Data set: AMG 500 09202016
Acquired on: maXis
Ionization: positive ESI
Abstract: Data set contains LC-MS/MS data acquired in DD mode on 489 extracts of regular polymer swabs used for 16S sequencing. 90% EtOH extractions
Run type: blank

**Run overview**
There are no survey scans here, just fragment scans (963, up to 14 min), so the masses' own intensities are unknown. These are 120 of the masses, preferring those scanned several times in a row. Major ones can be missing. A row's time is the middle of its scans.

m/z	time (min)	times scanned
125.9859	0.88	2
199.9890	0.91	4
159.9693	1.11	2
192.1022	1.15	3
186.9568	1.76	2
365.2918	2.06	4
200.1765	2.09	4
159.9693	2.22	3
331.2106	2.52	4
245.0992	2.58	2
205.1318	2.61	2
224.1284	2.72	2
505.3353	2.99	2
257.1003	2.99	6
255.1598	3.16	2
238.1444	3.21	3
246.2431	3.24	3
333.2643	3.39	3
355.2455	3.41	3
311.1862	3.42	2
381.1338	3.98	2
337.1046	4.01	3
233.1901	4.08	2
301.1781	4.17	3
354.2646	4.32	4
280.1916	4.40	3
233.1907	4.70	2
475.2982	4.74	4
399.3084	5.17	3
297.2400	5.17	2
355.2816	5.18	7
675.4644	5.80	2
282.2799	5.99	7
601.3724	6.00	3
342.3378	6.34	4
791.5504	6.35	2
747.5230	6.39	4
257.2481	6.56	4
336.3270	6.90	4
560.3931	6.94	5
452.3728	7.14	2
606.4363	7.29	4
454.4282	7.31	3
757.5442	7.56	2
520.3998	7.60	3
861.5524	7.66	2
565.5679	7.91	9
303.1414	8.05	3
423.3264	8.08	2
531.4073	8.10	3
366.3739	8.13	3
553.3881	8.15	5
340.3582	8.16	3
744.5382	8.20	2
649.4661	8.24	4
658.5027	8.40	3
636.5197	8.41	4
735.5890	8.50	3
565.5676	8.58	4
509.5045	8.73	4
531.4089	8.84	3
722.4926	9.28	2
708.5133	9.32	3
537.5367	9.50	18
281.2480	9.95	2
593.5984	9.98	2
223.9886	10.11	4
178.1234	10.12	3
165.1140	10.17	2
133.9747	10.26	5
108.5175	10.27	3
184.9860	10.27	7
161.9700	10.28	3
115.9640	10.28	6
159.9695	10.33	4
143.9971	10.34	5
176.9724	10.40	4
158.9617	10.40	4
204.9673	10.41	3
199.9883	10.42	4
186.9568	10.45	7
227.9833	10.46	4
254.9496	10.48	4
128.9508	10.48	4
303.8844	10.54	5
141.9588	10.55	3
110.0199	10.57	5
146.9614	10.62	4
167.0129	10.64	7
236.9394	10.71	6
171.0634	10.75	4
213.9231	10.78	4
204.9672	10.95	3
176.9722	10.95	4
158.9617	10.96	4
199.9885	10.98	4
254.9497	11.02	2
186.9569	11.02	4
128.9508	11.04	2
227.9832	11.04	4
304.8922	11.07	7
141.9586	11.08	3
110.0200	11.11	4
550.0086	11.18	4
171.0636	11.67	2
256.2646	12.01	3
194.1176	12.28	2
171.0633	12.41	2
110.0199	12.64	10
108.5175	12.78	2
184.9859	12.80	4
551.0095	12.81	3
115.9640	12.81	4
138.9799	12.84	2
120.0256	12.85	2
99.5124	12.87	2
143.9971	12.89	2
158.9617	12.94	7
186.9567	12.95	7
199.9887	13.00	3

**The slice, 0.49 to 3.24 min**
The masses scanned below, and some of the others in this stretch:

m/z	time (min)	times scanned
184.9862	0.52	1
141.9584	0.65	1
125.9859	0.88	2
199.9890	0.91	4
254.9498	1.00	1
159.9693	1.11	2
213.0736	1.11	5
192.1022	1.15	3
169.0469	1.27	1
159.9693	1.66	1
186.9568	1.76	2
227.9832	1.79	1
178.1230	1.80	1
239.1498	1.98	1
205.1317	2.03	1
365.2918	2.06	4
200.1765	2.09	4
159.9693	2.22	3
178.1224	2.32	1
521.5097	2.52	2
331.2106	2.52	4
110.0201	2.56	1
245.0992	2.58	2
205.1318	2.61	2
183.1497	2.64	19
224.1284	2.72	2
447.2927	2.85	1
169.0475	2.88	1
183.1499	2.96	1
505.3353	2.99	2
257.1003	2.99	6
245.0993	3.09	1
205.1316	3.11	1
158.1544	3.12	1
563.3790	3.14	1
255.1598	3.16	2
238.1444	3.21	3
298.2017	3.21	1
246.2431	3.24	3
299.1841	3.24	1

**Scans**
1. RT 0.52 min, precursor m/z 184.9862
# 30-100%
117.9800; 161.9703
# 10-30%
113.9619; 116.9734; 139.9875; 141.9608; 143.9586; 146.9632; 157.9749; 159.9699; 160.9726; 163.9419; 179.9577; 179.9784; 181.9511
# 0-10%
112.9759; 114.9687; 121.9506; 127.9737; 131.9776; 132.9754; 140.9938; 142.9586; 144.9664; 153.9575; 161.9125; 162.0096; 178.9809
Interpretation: Reads as inorganic or metal-containing ion. This scan alone may not settle the call.

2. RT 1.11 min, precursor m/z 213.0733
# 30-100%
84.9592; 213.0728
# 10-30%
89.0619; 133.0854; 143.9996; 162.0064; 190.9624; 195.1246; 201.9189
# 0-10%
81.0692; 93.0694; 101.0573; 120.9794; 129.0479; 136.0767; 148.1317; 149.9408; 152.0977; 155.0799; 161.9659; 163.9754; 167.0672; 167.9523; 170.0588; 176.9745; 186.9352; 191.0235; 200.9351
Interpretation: Mass differences fit CH2O2 to 167.0672.

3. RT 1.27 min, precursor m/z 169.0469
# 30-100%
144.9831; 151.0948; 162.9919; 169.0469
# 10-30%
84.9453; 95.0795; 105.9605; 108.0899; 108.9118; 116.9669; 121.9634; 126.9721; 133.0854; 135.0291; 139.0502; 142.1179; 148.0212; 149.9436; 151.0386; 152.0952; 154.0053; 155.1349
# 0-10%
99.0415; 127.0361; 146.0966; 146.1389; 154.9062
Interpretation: Mass differences fit C2H2O to 127.0361.

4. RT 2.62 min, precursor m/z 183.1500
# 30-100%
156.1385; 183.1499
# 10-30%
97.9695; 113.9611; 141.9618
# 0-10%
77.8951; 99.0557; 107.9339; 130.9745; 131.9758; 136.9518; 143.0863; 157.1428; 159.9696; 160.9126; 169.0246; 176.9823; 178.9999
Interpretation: Likely formula C10H18N2O ([M+H]+, ion C10H19N2O+). This scan alone may not settle the call.
Fragment ions: m/z 183.1499 C10H19N2O+ precursor; m/z 156.1385 C9H18NO+

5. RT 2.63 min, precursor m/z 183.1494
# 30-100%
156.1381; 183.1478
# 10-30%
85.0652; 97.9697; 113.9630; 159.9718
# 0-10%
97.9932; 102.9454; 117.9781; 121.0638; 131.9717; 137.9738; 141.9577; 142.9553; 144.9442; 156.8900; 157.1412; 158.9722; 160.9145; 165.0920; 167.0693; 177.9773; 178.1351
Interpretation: Likely formula C10H18N2O ([M+H]+, ion C10H19N2O+).
Fragment ions: m/z 183.1478 C10H19N2O+ precursor; m/z 156.1381 C9H18NO+; m/z 85.0652 C5H9O+

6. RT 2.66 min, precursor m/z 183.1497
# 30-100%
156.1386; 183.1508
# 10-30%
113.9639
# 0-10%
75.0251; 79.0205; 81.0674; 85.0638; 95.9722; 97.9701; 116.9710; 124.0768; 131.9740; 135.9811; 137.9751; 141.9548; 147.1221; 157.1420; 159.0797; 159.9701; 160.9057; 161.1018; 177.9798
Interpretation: Likely formula C10H18N2O ([M+H]+, ion C10H19N2O+).
Fragment ions: m/z 183.1508 C10H19N2O+ precursor; m/z 156.1386 C9H18NO+; m/z 85.0638 C5H9O+

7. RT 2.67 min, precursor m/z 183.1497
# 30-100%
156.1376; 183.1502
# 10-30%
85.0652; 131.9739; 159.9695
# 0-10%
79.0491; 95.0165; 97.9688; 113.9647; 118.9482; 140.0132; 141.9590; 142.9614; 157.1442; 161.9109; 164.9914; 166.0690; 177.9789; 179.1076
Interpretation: Likely formula C10H18N2O ([M+H]+, ion C10H19N2O+).
Fragment ions: m/z 183.1502 C10H19N2O+ precursor; m/z 156.1376 C9H18NO+; m/z 85.0652 C5H9O+

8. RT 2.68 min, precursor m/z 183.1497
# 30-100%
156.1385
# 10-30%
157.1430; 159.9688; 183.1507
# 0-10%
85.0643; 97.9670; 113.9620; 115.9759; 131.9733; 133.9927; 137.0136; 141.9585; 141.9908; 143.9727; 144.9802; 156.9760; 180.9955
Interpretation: Likely formula C10H18N2O ([M+H]+, ion C10H19N2O+). This scan alone may not settle the call.
Fragment ions: m/z 183.1507 C10H19N2O+ precursor; m/z 156.1385 C9H18NO+; m/z 85.0643 C5H9O+

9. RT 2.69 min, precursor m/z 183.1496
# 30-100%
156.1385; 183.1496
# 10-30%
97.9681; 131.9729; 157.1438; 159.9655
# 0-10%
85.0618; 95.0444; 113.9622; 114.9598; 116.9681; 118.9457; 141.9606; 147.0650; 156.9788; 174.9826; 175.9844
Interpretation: Likely formula C10H18N2O ([M+H]+, ion C10H19N2O+).
Fragment ions: m/z 183.1496 C10H19N2O+ precursor; m/z 156.1385 C9H18NO+

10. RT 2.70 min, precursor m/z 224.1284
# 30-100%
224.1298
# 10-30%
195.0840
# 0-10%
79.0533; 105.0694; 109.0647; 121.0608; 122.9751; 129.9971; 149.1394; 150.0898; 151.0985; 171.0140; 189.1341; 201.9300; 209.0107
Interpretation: No annotation.

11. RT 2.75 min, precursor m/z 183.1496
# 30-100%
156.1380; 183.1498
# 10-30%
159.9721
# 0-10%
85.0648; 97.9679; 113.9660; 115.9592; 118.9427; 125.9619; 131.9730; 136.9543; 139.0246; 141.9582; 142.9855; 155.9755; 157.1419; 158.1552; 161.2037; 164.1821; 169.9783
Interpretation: Likely formula C10H18N2O ([M+H]+, ion C10H19N2O+).
Fragment ions: m/z 183.1498 C10H19N2O+ precursor; m/z 156.1380 C9H18NO+; m/z 85.0648 C5H9O+

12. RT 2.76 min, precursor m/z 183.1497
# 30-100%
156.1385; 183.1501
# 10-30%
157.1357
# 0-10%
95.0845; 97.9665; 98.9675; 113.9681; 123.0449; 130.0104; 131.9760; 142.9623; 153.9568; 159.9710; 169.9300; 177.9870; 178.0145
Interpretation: Likely formula C10H18N2O ([M+H]+, ion C10H19N2O+). This scan alone may not settle the call.
Fragment ions: m/z 183.1501 C10H19N2O+ precursor; m/z 156.1385 C9H18NO+; m/z 95.0845 C7H11+

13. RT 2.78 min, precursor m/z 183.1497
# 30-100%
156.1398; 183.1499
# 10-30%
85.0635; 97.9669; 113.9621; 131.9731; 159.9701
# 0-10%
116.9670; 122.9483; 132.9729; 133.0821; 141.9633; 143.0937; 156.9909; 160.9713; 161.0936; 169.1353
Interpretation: Composition C10H19N2O+; not identified further. This scan alone may not settle the call.

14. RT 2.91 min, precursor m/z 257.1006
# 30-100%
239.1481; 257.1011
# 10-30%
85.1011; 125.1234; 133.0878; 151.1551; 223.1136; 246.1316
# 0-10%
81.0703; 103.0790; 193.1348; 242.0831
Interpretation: Mass differences fit H2S to 223.1136.

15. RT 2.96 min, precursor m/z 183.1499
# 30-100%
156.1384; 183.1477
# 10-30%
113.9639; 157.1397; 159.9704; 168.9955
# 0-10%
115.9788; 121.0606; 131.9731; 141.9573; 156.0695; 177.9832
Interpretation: Likely formula C10H18N2O ([M+H]+, ion C10H19N2O+). This scan alone may not settle the call.
Fragment ions: m/z 183.1477 C10H19N2O+ precursor; m/z 156.1384 C9H18NO+

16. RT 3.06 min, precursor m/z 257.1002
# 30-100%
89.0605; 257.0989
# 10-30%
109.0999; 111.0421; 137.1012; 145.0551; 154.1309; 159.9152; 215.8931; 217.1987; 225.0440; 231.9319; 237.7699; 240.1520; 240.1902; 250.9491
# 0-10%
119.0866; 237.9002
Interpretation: Mass differences fit C6H10O4 to 111.0421.

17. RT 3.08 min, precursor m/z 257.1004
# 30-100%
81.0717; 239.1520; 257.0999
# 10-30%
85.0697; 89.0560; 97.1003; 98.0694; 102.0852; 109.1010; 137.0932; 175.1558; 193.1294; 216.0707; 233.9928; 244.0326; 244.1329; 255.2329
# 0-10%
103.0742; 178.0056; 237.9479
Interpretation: Unassigned.

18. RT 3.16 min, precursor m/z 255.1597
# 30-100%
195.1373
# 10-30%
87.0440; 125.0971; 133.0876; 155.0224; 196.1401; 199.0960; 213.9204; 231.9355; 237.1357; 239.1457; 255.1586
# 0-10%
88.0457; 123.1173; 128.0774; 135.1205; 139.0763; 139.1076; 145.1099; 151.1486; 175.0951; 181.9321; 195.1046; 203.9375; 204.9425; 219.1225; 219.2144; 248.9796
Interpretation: Tentative composition C14H23O4+. This scan alone may not settle the call.
Fragment ions: m/z 255.1586 C14H23O4+ precursor; m/z 199.0960 C10H15O4+; m/z 195.1373 C12H19O2+; m/z 175.0951 C8H15O4+; m/z 151.1486 C11H19+; m/z 123.1173 C9H15+; m/z 87.0440 C4H7O2+

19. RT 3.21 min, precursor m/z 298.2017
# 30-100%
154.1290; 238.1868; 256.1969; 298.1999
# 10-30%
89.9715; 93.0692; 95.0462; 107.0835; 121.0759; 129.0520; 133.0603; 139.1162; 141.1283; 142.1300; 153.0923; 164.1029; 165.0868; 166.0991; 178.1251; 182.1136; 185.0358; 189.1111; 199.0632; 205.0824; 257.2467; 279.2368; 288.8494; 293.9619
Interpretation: Tentative composition C16H28NO4+. Some main peaks are unassigned, so the spectrum may be mixed.

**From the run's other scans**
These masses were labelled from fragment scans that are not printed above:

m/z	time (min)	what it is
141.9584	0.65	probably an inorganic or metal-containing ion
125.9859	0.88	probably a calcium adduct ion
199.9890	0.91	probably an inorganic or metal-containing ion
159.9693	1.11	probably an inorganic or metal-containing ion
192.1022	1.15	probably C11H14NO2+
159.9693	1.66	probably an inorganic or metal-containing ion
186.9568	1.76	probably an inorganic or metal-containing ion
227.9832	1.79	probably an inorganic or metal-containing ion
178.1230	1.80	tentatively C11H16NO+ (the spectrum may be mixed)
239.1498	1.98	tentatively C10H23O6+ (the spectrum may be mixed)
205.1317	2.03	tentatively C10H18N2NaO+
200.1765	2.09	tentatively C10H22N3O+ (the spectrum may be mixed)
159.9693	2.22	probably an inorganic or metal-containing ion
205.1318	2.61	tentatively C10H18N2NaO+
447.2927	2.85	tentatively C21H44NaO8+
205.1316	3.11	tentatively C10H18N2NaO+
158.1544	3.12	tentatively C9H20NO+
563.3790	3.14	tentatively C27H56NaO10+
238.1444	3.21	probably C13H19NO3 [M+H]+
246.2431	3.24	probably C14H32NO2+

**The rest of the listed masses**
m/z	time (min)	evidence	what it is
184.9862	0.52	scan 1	probably an inorganic or metal-containing ion
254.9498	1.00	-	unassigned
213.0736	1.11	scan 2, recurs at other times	unassigned (perhaps background, or a peak's tail)
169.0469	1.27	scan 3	unassigned
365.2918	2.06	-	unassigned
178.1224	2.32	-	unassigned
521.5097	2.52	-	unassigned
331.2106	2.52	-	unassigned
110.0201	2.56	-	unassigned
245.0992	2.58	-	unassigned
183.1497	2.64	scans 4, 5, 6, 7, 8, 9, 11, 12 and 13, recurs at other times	probably C10H18N2O [M+H]+ (perhaps background, or a peak's tail)
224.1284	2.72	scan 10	unassigned
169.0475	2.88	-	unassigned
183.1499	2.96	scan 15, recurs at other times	probably C10H18N2O [M+H]+ (perhaps background, or a peak's tail)
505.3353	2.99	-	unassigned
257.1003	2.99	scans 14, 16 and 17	unassigned
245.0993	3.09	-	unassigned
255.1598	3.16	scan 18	tentatively C14H23O4+
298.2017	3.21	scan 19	tentatively C16H28NO4+ (the spectrum may be mixed)
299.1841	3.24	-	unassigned